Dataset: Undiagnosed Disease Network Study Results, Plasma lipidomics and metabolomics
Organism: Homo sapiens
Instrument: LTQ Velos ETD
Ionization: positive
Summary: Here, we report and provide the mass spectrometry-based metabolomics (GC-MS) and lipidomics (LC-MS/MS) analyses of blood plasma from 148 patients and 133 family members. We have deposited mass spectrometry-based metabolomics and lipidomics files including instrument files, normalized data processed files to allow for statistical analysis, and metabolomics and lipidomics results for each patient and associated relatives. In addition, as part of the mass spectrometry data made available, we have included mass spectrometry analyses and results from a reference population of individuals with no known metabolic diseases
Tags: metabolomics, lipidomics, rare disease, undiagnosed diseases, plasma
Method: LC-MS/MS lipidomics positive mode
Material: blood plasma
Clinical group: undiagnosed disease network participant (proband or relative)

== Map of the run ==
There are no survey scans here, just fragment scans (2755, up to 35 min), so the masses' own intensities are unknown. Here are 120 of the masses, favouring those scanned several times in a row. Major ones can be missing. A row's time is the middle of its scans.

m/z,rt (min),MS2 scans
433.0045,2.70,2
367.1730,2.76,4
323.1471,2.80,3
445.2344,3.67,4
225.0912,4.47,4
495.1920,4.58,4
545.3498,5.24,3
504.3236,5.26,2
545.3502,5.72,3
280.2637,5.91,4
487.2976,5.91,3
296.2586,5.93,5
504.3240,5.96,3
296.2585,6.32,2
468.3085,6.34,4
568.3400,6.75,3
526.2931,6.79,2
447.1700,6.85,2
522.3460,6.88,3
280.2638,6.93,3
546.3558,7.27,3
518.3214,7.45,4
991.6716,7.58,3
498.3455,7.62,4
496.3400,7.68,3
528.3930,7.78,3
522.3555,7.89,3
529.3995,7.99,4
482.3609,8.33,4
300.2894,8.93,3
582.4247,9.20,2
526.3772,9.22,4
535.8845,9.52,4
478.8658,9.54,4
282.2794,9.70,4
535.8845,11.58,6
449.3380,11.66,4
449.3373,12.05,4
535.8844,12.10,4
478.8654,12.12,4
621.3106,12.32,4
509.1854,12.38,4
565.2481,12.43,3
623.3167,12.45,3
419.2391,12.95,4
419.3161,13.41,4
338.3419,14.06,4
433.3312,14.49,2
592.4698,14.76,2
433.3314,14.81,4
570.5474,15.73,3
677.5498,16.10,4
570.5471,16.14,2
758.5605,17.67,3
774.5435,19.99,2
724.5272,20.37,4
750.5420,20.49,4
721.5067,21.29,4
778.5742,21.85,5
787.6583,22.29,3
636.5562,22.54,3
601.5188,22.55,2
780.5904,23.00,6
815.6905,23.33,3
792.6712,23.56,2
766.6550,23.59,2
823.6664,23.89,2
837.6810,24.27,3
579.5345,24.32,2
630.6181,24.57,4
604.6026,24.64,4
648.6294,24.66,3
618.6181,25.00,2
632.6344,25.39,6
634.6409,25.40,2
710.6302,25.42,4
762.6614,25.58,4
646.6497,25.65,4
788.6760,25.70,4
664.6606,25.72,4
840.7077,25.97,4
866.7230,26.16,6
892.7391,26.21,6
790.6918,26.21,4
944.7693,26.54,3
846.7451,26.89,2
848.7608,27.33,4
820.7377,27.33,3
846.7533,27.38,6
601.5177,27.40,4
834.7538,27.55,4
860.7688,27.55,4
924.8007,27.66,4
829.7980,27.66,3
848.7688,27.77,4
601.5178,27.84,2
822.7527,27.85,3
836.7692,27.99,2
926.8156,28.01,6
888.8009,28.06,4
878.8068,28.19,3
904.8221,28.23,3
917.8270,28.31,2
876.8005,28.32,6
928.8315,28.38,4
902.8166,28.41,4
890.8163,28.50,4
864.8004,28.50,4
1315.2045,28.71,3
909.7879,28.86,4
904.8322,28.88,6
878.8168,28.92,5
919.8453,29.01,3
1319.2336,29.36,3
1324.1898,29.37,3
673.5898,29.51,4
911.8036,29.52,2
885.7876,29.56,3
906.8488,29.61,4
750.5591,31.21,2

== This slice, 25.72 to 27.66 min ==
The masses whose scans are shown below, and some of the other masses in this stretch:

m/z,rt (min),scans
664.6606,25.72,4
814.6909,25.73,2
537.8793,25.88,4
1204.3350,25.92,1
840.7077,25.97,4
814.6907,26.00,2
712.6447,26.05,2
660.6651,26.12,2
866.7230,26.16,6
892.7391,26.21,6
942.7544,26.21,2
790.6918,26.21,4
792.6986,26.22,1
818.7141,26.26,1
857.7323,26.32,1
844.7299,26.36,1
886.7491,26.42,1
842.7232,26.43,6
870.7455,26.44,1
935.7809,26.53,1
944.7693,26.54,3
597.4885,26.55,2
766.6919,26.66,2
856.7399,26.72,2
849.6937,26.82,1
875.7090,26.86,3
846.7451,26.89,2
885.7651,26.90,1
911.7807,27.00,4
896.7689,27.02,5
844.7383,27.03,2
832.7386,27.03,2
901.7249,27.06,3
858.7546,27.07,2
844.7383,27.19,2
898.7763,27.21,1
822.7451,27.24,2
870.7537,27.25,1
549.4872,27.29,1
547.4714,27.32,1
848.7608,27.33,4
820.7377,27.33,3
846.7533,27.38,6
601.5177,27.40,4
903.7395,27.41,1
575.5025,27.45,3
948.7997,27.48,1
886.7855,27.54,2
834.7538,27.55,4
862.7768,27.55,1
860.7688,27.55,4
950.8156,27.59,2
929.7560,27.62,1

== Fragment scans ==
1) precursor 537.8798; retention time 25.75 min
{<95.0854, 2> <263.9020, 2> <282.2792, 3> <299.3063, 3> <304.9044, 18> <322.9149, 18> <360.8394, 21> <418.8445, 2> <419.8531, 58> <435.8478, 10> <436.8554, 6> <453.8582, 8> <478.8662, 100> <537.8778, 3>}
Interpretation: Likely inorganic or metal-containing ion.

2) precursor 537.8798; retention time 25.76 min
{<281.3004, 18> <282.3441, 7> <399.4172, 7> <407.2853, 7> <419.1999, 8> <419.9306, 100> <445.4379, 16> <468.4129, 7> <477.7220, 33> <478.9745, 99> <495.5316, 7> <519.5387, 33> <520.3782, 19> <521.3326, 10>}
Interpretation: Likely inorganic or metal-containing ion. This scan alone may not settle the call.

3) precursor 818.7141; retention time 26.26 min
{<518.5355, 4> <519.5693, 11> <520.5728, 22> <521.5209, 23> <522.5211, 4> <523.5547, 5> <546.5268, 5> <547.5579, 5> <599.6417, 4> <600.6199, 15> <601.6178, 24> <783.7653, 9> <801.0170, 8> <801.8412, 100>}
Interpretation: Best ion formula, uncertain: C51H94NO6+. The selected precursor is its M+2 isotope peak.

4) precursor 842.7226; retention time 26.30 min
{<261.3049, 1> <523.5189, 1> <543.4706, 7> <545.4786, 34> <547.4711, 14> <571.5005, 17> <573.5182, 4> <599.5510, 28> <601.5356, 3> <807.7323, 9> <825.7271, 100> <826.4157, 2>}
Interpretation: Composition C53H96NO6+; not identified further. This scan alone may not settle the call.

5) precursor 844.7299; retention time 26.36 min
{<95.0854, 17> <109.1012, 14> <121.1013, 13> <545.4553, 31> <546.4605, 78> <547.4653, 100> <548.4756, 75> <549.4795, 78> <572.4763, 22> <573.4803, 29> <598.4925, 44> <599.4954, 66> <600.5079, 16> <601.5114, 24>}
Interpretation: Composition C53H96NO6+; not identified further. The selected precursor is its M+2 isotope peak.

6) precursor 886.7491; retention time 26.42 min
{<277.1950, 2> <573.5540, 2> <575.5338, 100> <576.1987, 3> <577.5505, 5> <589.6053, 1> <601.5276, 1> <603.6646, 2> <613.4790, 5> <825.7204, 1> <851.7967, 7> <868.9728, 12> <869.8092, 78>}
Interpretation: Best ion formula, uncertain: C55H100NO7+. This ion alone may not settle the call. Much of the strong signal is not assigned to this ion.

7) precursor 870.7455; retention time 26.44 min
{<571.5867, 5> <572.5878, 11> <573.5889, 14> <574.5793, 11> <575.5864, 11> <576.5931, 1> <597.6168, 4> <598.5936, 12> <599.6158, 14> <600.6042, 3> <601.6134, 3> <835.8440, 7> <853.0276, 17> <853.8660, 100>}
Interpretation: Composition C55H98NO6+; not identified further. The selected precursor is its M+2 isotope peak.

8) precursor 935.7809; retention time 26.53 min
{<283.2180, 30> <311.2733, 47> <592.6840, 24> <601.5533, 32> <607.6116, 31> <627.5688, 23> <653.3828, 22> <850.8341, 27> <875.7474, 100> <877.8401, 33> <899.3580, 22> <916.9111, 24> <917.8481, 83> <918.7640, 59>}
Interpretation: Best ion formula, uncertain: C59H103N2O6+. This ion alone may not settle the call.

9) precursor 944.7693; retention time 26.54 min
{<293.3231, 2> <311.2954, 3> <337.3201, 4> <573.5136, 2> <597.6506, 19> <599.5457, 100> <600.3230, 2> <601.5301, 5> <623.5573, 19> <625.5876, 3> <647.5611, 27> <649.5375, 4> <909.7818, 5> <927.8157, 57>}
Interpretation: Best ion formula, uncertain: C61H102NO6+.

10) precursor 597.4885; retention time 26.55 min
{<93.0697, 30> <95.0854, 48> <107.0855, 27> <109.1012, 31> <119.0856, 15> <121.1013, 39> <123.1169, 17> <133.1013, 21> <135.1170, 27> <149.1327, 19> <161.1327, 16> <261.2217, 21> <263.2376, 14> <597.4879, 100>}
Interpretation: Best ion formula, uncertain: C39H65O4+.
Annotated peaks:
m/z 93.0697 C7H9+
m/z 95.0854 C7H11+
m/z 107.0855 C8H11+
m/z 109.1012 C8H13+
m/z 119.0856 C9H11+
m/z 121.1013 C9H13+
m/z 123.1169 C9H15+
m/z 133.1013 C10H13+
m/z 135.1170 C10H15+
m/z 149.1327 C11H17+
m/z 161.1327 C12H17+
m/z 261.2217 C18H29O+
m/z 263.2376 C18H31O+
m/z 597.4879 C39H65O4+ precursor

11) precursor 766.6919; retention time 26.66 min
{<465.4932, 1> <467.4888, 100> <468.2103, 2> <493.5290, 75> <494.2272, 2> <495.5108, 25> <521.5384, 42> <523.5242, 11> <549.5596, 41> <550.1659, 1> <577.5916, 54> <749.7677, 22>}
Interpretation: Composition C47H92NO6+; not identified further. This scan alone may not settle the call.

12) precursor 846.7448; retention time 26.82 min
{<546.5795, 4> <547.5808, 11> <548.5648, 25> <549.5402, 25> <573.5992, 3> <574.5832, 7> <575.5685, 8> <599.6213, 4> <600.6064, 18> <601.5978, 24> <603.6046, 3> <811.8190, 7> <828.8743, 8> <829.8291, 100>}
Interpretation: Composition C53H98NO6+; not identified further. The selected precursor is its M+2 isotope peak.

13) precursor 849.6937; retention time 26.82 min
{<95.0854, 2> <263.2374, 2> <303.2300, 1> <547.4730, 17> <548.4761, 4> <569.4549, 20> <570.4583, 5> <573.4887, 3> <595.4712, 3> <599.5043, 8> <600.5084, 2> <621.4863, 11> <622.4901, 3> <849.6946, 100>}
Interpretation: Best ion formula, uncertain: C53H94NaO6+.
Annotated peaks:
m/z 95.0854 C7H11+
m/z 263.2374 C18H31O+
m/z 303.2300 C18H32NaO2+
m/z 547.4730 C35H63O4+
m/z 573.4887 C37H65O4+
m/z 599.5043 C39H67O4+
m/z 621.4863 C39H66NaO4+
m/z 849.6946 C53H94NaO6+ precursor

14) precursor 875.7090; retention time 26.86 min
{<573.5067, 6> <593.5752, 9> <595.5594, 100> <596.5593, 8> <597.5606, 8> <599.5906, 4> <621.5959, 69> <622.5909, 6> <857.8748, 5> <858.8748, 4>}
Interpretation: Composition C55H96NaO6+; not identified further. This scan alone may not settle the call.

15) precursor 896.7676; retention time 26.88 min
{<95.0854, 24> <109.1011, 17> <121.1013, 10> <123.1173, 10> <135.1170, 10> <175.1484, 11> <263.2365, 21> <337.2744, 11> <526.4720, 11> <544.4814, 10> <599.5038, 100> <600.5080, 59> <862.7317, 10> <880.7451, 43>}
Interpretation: Lipid: TG 54:6 (C57H98O6, [M+NH4]+).
Annotated peaks:
m/z 95.0854 C7H11+
m/z 109.1011 C8H13+
m/z 121.1013 C9H13+
m/z 123.1173 C9H15+
m/z 135.1170 C10H15+
m/z 175.1484 C13H19+
m/z 263.2365 C18H31O+
m/z 337.2744 C21H37O3+
m/z 599.5038 C39H67O4+
m/z 862.7317 C56H96NO5+

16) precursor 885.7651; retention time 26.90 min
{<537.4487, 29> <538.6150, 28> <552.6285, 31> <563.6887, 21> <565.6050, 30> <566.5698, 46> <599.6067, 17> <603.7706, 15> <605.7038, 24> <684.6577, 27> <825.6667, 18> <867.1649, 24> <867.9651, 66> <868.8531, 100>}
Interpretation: Best ion formula, uncertain: C55H101N2O6+. This ion alone may not settle the call.

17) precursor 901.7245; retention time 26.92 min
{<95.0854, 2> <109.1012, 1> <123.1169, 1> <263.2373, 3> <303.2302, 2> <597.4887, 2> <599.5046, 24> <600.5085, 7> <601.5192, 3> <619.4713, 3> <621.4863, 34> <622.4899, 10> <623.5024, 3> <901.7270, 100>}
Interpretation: Appears at about the same time as scan 15, and the two masses fit one molecule, C57H98O6, as [M+NH4]+ there and [M+Na]+ here. The ion is then C57H98NaO6+.
Annotated peaks:
m/z 95.0854 C7H11+
m/z 109.1012 C8H13+
m/z 263.2373 C18H31O+
m/z 303.2302 C18H32NaO2+
m/z 597.4887 C39H65O4+
m/z 599.5046 C39H67O4+
m/z 601.5192 C39H69O4+
m/z 901.7270 C57H98NaO6+ precursor

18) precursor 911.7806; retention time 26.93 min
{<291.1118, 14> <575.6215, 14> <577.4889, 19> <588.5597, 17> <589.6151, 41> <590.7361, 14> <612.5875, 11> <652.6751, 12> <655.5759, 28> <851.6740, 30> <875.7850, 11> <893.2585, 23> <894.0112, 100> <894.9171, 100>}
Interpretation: Best ion formula, uncertain: C57H103N2O6+. This ion alone may not settle the call.

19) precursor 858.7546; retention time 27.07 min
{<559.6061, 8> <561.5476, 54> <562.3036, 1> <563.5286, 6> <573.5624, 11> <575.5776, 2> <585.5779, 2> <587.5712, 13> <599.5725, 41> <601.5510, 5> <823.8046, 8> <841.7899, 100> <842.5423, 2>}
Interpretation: Best ion formula, uncertain: C54H100NO6+. This scan alone may not settle the call.

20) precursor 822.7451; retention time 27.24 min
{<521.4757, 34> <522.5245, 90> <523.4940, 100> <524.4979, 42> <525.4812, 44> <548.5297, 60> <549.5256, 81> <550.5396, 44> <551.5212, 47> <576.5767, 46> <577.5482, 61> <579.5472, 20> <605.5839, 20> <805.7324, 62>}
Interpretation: Best ion formula, uncertain: C51H98NO6+. The selected precursor is its M+2 isotope peak.

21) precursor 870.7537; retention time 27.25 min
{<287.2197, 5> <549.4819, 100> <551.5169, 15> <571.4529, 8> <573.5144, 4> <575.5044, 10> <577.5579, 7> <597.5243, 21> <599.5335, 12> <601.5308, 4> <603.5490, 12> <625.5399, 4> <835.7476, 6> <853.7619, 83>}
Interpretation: Best ion formula, uncertain: C55H100NO6+. Much of the strong signal is not assigned to this ion.

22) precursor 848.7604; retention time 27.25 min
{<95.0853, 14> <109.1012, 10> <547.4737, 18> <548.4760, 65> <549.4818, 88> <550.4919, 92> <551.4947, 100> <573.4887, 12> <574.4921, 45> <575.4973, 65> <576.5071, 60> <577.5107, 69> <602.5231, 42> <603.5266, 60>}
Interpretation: Composition C53H100NO6+; not identified further. The selected precursor is its M+2 isotope peak.

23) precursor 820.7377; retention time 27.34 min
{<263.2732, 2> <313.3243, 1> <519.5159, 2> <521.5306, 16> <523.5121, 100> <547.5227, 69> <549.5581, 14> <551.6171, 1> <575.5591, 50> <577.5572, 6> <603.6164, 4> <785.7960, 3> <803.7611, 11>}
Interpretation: Composition C51H98NO6+; not identified further. This scan alone may not settle the call.

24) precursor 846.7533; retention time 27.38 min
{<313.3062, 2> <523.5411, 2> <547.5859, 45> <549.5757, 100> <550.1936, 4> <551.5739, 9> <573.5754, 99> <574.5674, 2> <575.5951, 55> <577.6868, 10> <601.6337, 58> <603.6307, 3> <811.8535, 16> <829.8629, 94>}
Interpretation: Composition C53H100NO6+; not identified further. This scan alone may not settle the call. Much of the strong signal is not assigned to this ion.

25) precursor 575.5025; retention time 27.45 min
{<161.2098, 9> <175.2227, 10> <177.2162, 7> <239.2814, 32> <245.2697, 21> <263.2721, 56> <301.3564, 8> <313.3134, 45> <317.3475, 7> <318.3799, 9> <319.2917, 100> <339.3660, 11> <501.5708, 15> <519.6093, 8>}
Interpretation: Composition C37H67O4+; not identified further. This scan alone may not settle the call.

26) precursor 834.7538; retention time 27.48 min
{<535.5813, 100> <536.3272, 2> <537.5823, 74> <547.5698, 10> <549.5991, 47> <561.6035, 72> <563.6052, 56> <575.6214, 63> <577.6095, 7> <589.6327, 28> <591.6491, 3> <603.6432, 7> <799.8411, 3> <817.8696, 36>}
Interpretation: Best ion formula, uncertain: C52H100NO6+.

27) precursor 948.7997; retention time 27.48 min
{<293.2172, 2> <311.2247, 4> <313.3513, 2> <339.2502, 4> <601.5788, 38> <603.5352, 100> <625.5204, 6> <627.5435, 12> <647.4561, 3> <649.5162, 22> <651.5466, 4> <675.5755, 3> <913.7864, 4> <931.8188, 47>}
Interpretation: Composition C61H106NO6+; not identified further. Class: Glycerolipids.
Annotated peaks:
m/z 603.5352 C39H71O4+
m/z 625.5204 C41H69O4+

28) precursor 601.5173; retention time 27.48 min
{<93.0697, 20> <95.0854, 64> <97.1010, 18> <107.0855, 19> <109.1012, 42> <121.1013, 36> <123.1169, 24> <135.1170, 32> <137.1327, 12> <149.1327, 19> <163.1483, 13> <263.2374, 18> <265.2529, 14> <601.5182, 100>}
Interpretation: C39H69O4+; most likely C39H70O5 as [M+H-H2O]+. No structure assigned.
Annotated peaks:
m/z 93.0697 C7H9+
m/z 95.0854 C7H11+
m/z 97.1010 C7H13+
m/z 107.0855 C8H11+
m/z 109.1012 C8H13+
m/z 121.1013 C9H13+
m/z 123.1169 C9H15+
m/z 135.1170 C10H15+
m/z 137.1327 C10H17+
m/z 149.1327 C11H17+
m/z 163.1483 C12H19+
m/z 263.2374 C18H31O+
m/z 265.2529 C18H33O+
m/z 601.5182 C39H69O4+ precursor

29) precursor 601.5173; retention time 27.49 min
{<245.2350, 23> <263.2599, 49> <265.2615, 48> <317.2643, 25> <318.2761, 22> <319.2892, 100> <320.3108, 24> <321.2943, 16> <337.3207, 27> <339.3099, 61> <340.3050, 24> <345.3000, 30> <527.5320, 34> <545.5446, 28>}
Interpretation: Best ion formula, uncertain: C39H69O4+. This scan alone may not settle the call.

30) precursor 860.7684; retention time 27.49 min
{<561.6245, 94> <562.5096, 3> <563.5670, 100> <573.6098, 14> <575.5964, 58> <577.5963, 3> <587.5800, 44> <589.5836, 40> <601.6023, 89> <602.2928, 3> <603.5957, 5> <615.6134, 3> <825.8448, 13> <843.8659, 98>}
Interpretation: Composition C54H102NO6+; not identified further. This scan alone may not settle the call.

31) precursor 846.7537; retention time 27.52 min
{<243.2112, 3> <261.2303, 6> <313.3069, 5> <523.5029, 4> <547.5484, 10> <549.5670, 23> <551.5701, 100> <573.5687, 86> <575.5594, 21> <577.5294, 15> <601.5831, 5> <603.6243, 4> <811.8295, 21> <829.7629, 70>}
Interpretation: Composition C53H100NO6+; not identified further. This scan alone may not settle the call. Much of the strong signal is not assigned to this ion.

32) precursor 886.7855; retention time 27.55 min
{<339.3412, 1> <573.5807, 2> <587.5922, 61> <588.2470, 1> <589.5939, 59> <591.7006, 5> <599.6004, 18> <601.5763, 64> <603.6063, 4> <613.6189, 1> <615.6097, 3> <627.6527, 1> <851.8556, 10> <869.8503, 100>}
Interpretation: Best ion formula, uncertain: C56H104NO6+.

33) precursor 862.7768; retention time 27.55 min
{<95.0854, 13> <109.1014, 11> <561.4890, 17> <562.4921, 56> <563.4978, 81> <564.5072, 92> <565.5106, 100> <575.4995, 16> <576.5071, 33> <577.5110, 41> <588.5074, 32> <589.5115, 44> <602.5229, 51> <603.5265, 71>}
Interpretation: Best ion formula, uncertain: C54H102NO6+. The selected precursor is its M+2 isotope peak.

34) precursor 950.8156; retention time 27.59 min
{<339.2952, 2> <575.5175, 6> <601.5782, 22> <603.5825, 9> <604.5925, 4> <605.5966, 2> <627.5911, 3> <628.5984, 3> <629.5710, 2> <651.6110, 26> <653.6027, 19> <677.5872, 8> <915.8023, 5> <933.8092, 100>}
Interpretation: Best ion formula, uncertain: C61H108NO6+.

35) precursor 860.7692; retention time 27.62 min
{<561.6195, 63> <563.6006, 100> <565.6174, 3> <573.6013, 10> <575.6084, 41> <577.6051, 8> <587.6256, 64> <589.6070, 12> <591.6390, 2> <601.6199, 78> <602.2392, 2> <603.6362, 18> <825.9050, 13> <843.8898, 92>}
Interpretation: Best ion formula, uncertain: C54H102NO6+. This scan alone may not settle the call.

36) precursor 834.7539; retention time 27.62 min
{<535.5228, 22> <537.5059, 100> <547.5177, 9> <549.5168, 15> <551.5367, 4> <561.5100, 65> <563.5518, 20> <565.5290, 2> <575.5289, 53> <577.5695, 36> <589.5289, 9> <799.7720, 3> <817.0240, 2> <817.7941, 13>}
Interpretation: Best ion formula, uncertain: C52H100NO6+.

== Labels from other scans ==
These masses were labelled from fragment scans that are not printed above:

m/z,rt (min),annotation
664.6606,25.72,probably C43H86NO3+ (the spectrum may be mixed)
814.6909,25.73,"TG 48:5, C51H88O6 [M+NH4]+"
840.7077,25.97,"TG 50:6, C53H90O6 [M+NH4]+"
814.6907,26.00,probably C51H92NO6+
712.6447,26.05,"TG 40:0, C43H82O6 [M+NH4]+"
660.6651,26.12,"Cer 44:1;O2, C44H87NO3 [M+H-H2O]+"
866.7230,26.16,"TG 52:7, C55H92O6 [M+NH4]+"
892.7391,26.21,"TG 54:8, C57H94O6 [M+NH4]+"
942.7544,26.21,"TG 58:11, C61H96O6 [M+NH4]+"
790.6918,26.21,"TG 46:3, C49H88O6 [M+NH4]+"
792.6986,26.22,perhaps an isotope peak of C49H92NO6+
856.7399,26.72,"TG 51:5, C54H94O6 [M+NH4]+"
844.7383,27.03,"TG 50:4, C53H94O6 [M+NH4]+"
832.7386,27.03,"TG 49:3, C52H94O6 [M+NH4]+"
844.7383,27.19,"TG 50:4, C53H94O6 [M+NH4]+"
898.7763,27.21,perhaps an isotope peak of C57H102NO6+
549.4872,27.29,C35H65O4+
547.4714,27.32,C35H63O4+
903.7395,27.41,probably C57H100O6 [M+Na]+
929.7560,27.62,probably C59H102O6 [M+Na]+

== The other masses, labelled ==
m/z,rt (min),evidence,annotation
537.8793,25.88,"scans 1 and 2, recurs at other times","probably an inorganic or metal-containing ion (perhaps background, or a peak's tail)"
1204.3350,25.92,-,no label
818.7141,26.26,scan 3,perhaps an isotope peak of C51H94NO6+
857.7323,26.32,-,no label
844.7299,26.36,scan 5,perhaps an isotope peak of C53H96NO6+
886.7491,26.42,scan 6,tentatively C55H100NO7+ (the spectrum may be mixed)
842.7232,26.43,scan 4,probably C53H96NO6+
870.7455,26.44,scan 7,perhaps an isotope peak of C55H98NO6+
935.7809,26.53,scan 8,tentatively C59H103N2O6+
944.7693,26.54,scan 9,tentatively C61H102NO6+
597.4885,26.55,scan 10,tentatively C39H65O4+
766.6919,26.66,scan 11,probably C47H92NO6+
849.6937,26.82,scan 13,tentatively C53H94NaO6+
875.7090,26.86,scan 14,probably C55H96NaO6+
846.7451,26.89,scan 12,perhaps an isotope peak of C53H98NO6+
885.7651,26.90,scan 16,tentatively C55H101N2O6+
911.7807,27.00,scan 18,tentatively C57H103N2O6+
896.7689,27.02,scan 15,"TG 54:6, C57H98O6 [M+NH4]+"
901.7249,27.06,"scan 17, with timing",probably [M+Na]+ of the molecule that gives 896.7689 (TG 54:6)
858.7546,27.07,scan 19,tentatively C54H100NO6+
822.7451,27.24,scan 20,perhaps an isotope peak of C51H98NO6+
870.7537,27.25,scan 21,tentatively C55H100NO6+ (the spectrum may be mixed)
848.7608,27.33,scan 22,perhaps an isotope peak of C53H100NO6+
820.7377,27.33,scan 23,probably C51H98NO6+
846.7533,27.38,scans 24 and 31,probably C53H100NO6+ (the spectrum may be mixed)
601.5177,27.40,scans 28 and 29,probably C39H70O5 [M+H-H2O]+
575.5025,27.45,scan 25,probably C37H67O4+
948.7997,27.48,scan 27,C61H106NO6+
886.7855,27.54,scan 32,tentatively C56H104NO6+
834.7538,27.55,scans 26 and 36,tentatively C52H100NO6+
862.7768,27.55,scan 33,perhaps an isotope peak of C54H102NO6+
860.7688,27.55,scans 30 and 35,probably C54H102NO6+
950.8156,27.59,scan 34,tentatively C61H108NO6+

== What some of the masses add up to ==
- At 27.02 min, 2 masses probably come from one molecule, TG 54:6 (C57H98O6): 896.7689 [M+NH4]+ and 901.7249 [M+Na]+.